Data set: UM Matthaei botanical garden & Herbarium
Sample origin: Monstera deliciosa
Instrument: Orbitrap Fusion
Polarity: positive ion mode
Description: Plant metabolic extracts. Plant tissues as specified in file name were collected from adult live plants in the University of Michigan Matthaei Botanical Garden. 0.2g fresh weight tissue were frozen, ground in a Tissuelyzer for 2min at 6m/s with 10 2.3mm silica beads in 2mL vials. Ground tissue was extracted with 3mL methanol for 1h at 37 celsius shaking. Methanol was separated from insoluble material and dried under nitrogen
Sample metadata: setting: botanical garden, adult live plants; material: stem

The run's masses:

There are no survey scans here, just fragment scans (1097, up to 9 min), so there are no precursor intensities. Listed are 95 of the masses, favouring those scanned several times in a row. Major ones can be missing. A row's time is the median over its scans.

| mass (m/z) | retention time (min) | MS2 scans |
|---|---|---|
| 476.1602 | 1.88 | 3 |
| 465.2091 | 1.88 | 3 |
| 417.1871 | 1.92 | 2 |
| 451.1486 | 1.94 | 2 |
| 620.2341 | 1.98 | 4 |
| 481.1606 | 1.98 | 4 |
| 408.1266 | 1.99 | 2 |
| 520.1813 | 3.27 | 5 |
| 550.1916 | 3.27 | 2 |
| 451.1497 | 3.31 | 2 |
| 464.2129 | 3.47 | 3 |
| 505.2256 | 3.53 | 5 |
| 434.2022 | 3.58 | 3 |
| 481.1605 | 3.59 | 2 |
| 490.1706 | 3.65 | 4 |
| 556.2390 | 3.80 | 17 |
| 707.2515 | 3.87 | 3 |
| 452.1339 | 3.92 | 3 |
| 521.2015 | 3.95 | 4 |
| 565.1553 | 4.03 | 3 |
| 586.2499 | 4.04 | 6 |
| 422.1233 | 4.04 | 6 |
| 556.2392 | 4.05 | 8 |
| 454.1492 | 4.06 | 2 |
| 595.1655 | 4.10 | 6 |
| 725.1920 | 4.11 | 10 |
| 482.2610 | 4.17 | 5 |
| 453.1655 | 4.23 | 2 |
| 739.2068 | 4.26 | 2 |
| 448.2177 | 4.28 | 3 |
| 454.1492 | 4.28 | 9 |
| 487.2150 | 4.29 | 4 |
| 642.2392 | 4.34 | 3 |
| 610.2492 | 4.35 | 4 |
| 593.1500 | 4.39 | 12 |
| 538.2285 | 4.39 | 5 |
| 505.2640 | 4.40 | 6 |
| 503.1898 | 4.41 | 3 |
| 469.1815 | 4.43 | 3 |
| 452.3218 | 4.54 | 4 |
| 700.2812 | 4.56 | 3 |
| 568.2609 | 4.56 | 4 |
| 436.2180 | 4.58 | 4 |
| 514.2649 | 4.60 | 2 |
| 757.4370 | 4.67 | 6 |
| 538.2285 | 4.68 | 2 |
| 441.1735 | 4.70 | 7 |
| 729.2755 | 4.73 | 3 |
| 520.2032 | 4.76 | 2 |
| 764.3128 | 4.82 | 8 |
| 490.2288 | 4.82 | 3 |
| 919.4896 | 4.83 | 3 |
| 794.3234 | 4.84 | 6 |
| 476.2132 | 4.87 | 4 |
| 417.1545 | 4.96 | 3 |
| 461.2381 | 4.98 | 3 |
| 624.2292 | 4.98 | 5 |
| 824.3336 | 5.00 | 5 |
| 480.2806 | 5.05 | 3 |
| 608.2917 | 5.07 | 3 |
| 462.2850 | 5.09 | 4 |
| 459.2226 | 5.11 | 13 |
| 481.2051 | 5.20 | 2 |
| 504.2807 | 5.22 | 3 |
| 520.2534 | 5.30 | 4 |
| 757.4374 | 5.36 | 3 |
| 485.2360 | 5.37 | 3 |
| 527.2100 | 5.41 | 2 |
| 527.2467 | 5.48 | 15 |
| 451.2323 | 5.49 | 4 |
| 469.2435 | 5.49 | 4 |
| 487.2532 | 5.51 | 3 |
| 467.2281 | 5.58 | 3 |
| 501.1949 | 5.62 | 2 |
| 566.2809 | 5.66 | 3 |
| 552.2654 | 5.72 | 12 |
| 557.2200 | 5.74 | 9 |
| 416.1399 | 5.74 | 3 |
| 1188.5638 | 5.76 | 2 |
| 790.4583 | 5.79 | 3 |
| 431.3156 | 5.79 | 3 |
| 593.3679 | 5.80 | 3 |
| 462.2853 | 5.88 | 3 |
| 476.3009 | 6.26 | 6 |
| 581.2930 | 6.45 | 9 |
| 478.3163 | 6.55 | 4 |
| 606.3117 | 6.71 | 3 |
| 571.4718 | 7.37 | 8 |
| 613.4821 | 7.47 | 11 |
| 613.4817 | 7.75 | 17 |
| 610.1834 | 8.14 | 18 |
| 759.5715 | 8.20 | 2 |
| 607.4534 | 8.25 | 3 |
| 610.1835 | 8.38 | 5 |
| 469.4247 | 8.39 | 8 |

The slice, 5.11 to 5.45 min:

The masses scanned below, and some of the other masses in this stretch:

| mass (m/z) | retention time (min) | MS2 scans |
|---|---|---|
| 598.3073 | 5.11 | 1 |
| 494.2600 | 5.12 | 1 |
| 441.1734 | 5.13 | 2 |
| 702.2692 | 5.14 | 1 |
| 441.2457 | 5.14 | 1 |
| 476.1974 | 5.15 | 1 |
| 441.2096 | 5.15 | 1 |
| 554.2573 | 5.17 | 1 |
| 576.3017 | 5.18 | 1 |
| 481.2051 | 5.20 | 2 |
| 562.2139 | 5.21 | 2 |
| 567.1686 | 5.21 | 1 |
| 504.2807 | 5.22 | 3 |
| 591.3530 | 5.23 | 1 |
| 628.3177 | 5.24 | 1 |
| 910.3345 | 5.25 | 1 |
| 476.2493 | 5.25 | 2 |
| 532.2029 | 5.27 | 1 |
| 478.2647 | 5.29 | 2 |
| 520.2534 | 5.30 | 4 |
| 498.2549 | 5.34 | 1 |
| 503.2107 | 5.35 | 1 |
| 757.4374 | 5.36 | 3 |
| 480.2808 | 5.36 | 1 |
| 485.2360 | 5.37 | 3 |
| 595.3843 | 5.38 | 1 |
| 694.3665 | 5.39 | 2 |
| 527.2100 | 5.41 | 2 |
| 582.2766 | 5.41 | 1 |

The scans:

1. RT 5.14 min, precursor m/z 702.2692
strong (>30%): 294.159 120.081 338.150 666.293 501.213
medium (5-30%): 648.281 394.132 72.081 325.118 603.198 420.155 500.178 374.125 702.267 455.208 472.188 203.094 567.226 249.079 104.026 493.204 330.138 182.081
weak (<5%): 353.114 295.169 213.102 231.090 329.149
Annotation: Losses from the precursor: HCl to 666.293. By mass alone: 120.081 C8H10N+, 72.081 C4H10N+. Possible markers: 120.081 (phenylalanine immonium).

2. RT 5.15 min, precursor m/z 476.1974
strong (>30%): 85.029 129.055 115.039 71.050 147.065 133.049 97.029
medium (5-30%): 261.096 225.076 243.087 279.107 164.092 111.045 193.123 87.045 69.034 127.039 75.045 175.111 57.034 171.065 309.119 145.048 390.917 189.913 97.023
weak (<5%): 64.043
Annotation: C17H34NO14+; most likely C17H30O14 as [M+NH4]+. No structure assigned.
Peak assignments:
  57.034 = C3H5O+
  69.034 = C4H5O+
  71.050 = C4H7O+
  75.045 = C3H7O2+
  85.029 = C4H5O2+
  87.045 = C4H7O2+
  97.029 = C5H5O2+
  111.045 = C6H7O2+
  115.039 = C5H7O3+
  127.039 = C6H7O3+
  129.055 = C6H9O3+
  133.049 = C5H9O4+
  147.065 = C6H11O4+
  164.092 = C6H14NO4+
  171.065 = C8H11O4+
  175.111 = C12H15O+
  193.123 = C12H17O2+
  225.076 = C11H13O5+
  243.087 = C11H15O6+
  261.096 = C11H17O7+
  279.107 = C11H19O8+
  309.119 = C12H21O9+

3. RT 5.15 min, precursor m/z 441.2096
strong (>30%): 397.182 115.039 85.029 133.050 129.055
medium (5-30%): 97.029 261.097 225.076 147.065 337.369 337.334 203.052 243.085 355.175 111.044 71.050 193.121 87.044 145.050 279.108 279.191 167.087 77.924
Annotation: By mass alone: 129.055 C6H9O3+, 115.039 C5H7O3+, 111.044 C6H7O2+, 97.029 C5H5O2+, 87.044 C4H7O2+, 85.029 C4H5O2+, 71.050 C4H7O+. Candidate ion formulas, none certain: C20H34NaO9+, score 0.12.

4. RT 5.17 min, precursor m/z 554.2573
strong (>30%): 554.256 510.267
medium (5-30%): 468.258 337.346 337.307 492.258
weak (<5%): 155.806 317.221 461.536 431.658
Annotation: Losses from the precursor: CO2 to 510.267, C3H2O3 to 468.258.

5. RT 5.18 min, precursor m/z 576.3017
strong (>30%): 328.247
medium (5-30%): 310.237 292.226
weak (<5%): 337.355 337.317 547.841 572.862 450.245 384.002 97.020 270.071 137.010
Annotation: Tentative composition C27H46NO12+.
Peak assignments:
  292.226 = C18H30NO2+
  310.237 = C18H32NO3+
  328.247 = C18H34NO4+

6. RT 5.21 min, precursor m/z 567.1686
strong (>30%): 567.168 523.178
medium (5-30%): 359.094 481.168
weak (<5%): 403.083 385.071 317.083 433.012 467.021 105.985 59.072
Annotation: C24H32NaO14+; most likely C24H32O14 as [M+Na]+. No structure assigned.
Peak assignments:
  317.083 = C11H18NaO9+
  359.094 = C13H20NaO10+
  481.168 = C21H30NaO11+ (loss of C3H2O3)
  523.178 = C23H32NaO12+ (loss of CO2)
  567.168 = precursor

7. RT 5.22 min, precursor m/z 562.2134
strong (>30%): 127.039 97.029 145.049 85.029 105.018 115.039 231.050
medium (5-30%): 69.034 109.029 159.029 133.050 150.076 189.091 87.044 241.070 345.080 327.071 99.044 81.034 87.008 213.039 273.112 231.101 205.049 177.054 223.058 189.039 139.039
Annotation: Comes out with scan 6, and together they fit one molecule, C24H32O14, as [M+Na]+ there and [M+NH4]+ here. So this ion is probably C24H36NO14+.
Peak assignments:
  69.034 = C4H5O+
  81.034 = C5H5O+
  85.029 = C4H5O2+
  87.008 = C3H3O3+
  87.044 = C4H7O2+
  97.029 = C5H5O2+
  99.044 = C5H7O2+
  105.018 = C3H5O4+
  109.029 = C6H5O2+
  115.039 = C5H7O3+
  127.039 = C6H7O3+
  133.050 = C5H9O4+
  139.039 = C7H7O3+
  145.049 = C6H9O4+
  150.076 = C5H12NO4+
  159.029 = C6H7O5+
  177.054 = C10H9O3+
  189.039 = C7H9O6+
  189.091 = C12H13O2+
  205.049 = C11H9O4+
  213.039 = C9H9O6+
  231.050 = C9H11O7+
  231.101 = C14H15O3+
  241.070 = C11H13O6+
  273.112 = C16H17O4+
  327.071 = C14H15O9+
  345.080 = C14H17O10+

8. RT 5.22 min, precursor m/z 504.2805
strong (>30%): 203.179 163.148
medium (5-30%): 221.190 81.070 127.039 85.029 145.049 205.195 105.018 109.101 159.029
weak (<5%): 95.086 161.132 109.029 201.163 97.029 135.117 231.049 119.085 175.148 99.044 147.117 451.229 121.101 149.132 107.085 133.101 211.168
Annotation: C24H42NO10+; most likely C24H38O10 as [M+NH4]+. No structure assigned. Likely class: Prenol lipids.
Peak assignments:
  81.070 = C6H9+
  85.029 = C4H5O2+
  95.086 = C7H11+
  105.018 = C3H5O4+
  109.029 = C6H5O2+
  109.101 = C8H13+
  127.039 = C6H7O3+
  145.049 = C6H9O4+
  159.029 = C6H7O5+
  161.132 = C12H17+
  163.148 = C12H19+
  201.163 = C15H21+
  203.179 = C15H23+
  205.195 = C15H25+
  221.190 = C15H25O+

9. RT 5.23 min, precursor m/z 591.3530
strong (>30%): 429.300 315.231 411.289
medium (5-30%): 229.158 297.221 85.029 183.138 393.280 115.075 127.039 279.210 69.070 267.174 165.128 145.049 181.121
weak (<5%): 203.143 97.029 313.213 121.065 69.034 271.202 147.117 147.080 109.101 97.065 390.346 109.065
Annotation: C33H51O9+; most likely C33H50O9 as [M+H]+. No structure assigned.
Peak assignments:
  69.070 = C5H9+
  85.029 = C4H5O2+
  97.029 = C5H5O2+
  115.075 = C6H11O2+
  127.039 = C6H7O3+
  145.049 = C6H9O4+
  165.128 = C11H17O+
  183.138 = C11H19O2+
  203.143 = C14H19O+
  229.158 = C16H21O+
  267.174 = C19H23O+
  279.210 = C21H27+
  297.221 = C21H29O+
  315.231 = C21H31O2+
  393.280 = C27H37O2+
  411.289 = C27H39O3+
  429.300 = C27H41O4+

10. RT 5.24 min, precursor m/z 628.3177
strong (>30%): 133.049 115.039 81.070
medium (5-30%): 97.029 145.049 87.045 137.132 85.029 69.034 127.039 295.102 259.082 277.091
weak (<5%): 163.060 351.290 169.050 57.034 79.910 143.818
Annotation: C27H50NO15+; most likely C27H46O15 as [M+NH4]+. No structure assigned.
Peak assignments:
  69.034 = C4H5O+
  81.070 = C6H9+
  85.029 = C4H5O2+
  87.045 = C4H7O2+
  97.029 = C5H5O2+
  115.039 = C5H7O3+
  127.039 = C6H7O3+
  133.049 = C5H9O4+
  137.132 = C10H17+
  145.049 = C6H9O4+
  163.060 = C6H11O5+
  259.082 = C11H15O7+
  277.091 = C11H17O8+
  295.102 = C11H19O9+

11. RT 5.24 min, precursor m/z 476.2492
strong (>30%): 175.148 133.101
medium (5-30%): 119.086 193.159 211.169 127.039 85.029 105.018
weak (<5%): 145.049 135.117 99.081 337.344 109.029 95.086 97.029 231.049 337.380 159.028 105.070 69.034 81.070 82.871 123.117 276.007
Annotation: C22H38NO10+; most likely C22H34O10 as [M+NH4]+. No structure assigned.
Peak assignments:
  85.029 = C4H5O2+
  105.018 = C3H5O4+
  119.086 = C9H11+
  127.039 = C6H7O3+
  133.101 = C10H13+
  145.049 = C6H9O4+
  175.148 = C13H19+
  193.159 = C13H21O+
  211.169 = C13H23O2+
Candidates for C22H34O10 [M+NH4]+, with the chance of each:
  CC1=CC(=O)CC(C)(C)C1CCC(C)OC1OC(COC(=O)CC(=O)O)C(O)C(O)C1O: 0.38
  CC(=O)CCC1=C(C)CC(OC2OC(COC(=O)CC(=O)O)C(O)C(O)C2O)CC1(C)C (in silico): 0.04
  something else: 0.58

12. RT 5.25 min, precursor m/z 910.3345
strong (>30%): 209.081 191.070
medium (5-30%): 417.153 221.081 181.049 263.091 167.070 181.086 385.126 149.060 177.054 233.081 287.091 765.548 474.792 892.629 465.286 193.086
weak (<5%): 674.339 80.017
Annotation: C42H56NO21+; most likely C42H52O21 as [M+NH4]+. No structure assigned.
Peak assignments:
  149.060 = C9H9O2+
  167.070 = C9H11O3+
  177.054 = C10H9O3+
  181.049 = C9H9O4+
  181.086 = C10H13O3+
  191.070 = C11H11O3+
  193.086 = C11H13O3+
  209.081 = C11H13O4+
  221.081 = C12H13O4+
  233.081 = C13H13O4+
  263.091 = C14H15O5+
  287.091 = C16H15O5+
  417.153 = C22H25O8+
  465.286 = C26H41O7+

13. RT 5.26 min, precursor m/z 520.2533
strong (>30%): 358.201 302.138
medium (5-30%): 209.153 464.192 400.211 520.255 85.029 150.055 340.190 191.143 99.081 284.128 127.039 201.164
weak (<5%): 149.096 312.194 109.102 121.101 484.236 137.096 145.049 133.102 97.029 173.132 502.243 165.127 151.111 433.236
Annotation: C27H38NO9+; most likely C27H37NO9 as [M+H]+. No structure assigned.
Peak assignments:
  85.029 = C4H5O2+
  99.081 = C6H11O+
  127.039 = C6H7O3+
  150.055 = C8H8NO2+
  191.143 = C13H19O+
  201.164 = C15H21+
  209.153 = C13H21O2+
  284.128 = C17H18NO3+
  302.138 = C17H20NO4+
  340.190 = C21H26NO3+
  358.201 = C21H28NO4+
  400.211 = C23H30NO5+
  464.192 = C23H30NO9+ (loss of C4H8)
  520.255 = precursor

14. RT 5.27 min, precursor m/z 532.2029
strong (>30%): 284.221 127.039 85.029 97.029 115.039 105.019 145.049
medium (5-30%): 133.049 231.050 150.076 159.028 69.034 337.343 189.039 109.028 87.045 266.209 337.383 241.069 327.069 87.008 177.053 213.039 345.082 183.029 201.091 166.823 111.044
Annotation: Tentative composition C23H34NO13+.
Peak assignments:
  69.034 = C4H5O+
  85.029 = C4H5O2+
  87.008 = C3H3O3+
  87.045 = C4H7O2+
  97.029 = C5H5O2+
  105.019 = C3H5O4+
  109.028 = C6H5O2+
  111.044 = C6H7O2+
  115.039 = C5H7O3+
  127.039 = C6H7O3+
  133.049 = C5H9O4+
  145.049 = C6H9O4+
  150.076 = C5H12NO4+
  159.028 = C6H7O5+
  183.029 = C8H7O5+
  189.039 = C7H9O6+
  201.091 = C13H13O2+
  213.039 = C9H9O6+
  231.050 = C9H11O7+
  284.221 = C16H30NO3+
  345.082 = C14H17O10+

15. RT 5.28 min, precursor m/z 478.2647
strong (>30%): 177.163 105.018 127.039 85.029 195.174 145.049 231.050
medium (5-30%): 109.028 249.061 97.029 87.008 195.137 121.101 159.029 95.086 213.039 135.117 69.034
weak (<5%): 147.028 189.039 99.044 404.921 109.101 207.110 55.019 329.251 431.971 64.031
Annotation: C22H40NO10+; most likely C22H36O10 as [M+NH4]+. No structure assigned.
Peak assignments:
  69.034 = C4H5O+
  85.029 = C4H5O2+
  87.008 = C3H3O3+
  95.086 = C7H11+
  97.029 = C5H5O2+
  105.018 = C3H5O4+
  109.028 = C6H5O2+
  121.101 = C9H13+
  127.039 = C6H7O3+
  135.117 = C10H15+
  145.049 = C6H9O4+
  147.028 = C5H7O5+
  159.029 = C6H7O5+
  177.163 = C13H21+
  195.137 = C12H19O2+
  195.174 = C13H23O+
  213.039 = C9H9O6+
  231.050 = C9H11O7+
  249.061 = C9H13O8+

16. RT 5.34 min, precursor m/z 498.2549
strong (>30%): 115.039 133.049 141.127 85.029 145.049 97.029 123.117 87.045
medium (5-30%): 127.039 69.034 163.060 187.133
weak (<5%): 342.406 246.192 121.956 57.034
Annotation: Tentative composition C21H40NO12+.
Peak assignments:
  69.034 = C4H5O+
  85.029 = C4H5O2+
  87.045 = C4H7O2+
  97.029 = C5H5O2+
  115.039 = C5H7O3+
  123.117 = C9H15+
  127.039 = C6H7O3+
  133.049 = C5H9O4+
  141.127 = C9H17O+
  145.049 = C6H9O4+
  163.060 = C6H11O5+
  187.133 = C10H19O3+

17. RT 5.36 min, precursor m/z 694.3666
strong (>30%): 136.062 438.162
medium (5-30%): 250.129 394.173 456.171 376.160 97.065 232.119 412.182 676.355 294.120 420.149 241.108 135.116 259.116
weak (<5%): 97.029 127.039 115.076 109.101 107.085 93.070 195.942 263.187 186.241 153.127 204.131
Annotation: By mass alone: 136.062 C5H6N5+, 135.116 C10H15+, 97.065 C6H9O+. Possible markers: 136.062 (protonated adenine).

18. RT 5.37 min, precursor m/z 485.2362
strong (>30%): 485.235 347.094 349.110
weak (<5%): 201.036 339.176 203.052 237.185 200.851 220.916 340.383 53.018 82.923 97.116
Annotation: [M+Na]+ of C22H38O10; a weak lead is Linalool-3-Rutinoside, C=CC(C)(CCC=C(C)C)OC1OC(COC2OC(C)C(O)C(O)C2O)C(O)C(O)C1O or something close to it.
Peak assignments:
  201.036 = C6H10NaO6+
  203.052 = C6H12NaO6+
  237.185 = C15H25O2+
  347.094 = C12H20NaO10+
  349.110 = C12H22NaO10+
  485.235 = precursor
Candidates for C22H38O10 [M+Na]+, with the chance of each:
  Linalool-3-Rutinoside, C=CC(C)(CCC=C(C)C)OC1OC(COC2OC(C)C(O)C(O)C2O)C(O)C(O)C1O: 0.27
  C=CC(C)(CCC=C(C)C)OC1OC(CO)C(O)C(OC2OC(C)C(O)C(O)C2O)C1O: 0.05
  C=CC(C)(CCC=C(C)C)OC1OC(CO)C(O)C(O)C1OC1OC(C)C(O)C(O)C1O: 0.04
  something else: 0.64

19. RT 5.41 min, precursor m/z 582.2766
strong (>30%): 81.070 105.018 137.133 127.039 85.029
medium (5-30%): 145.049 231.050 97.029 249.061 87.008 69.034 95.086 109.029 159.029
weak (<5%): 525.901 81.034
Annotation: C25H44NO14+; most likely C25H40O14 as [M+NH4]+. No structure assigned.
Peak assignments:
  69.034 = C4H5O+
  81.034 = C5H5O+
  81.070 = C6H9+
  85.029 = C4H5O2+
  87.008 = C3H3O3+
  95.086 = C7H11+
  97.029 = C5H5O2+
  105.018 = C3H5O4+
  109.029 = C6H5O2+
  127.039 = C6H7O3+
  137.133 = C10H17+
  145.049 = C6H9O4+
  159.029 = C6H7O5+
  231.050 = C9H11O7+
  249.061 = C9H13O8+

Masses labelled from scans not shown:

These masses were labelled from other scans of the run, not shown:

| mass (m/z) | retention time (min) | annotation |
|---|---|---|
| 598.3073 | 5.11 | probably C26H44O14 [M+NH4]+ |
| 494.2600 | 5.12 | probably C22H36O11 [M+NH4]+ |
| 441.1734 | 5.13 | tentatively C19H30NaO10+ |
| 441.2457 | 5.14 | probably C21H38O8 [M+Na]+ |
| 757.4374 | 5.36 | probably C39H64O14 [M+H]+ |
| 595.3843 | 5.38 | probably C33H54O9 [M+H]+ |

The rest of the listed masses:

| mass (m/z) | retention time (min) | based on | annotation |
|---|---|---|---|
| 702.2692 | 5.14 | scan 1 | no label |
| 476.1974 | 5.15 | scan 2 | probably C17H30O14 [M+NH4]+ |
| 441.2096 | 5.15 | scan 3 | no label |
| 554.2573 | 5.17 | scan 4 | no label |
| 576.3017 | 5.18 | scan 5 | tentatively C27H46NO12+ |
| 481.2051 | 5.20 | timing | probably [M+Na]+ of the molecule that gives 476.2493 (C22H34O10) |
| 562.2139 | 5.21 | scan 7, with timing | probably [M+NH4]+ of the molecule that gives 567.1686 (C24H32O14) |
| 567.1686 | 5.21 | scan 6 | probably C24H32O14 [M+Na]+ |
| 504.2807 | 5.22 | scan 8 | probably C24H38O10 [M+NH4]+ |
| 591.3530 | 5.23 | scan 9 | probably C33H50O9 [M+H]+ |
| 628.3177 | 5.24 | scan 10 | probably C27H46O15 [M+NH4]+ |
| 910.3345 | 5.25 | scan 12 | probably C42H52O21 [M+NH4]+ |
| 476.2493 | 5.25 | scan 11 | probably C22H34O10 [M+NH4]+ |
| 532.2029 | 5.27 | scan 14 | tentatively C23H34NO13+ |
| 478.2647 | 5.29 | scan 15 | probably C22H36O10 [M+NH4]+ |
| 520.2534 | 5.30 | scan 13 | probably C27H37NO9 [M+H]+ |
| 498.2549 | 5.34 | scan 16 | tentatively C21H40NO12+ |
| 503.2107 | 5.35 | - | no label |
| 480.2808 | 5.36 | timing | probably [M+NH4]+ of the molecule that gives 485.2360 (tentatively Linalool-3-Rutinoside or an isomer) |
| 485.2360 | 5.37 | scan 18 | tentatively Linalool-3-Rutinoside or an isomer, C22H38O10 [M+Na]+ |
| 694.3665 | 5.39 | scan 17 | no label |
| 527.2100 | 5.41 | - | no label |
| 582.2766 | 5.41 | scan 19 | probably C25H40O14 [M+NH4]+ |

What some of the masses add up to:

- At 5.21 min, 2 masses probably come from one molecule, C24H32O14: 567.1686 [M+Na]+ and 562.2139 [M+NH4]+.
- At 5.25 min, 2 masses probably come from one molecule, C22H34O10: 476.2493 [M+NH4]+ and 481.2051 [M+Na]+.
- At 5.37 min, 2 masses probably come from one molecule, tentatively Linalool-3-Rutinoside or an isomer (C22H38O10): 485.2360 [M+Na]+ and 480.2808 [M+NH4]+.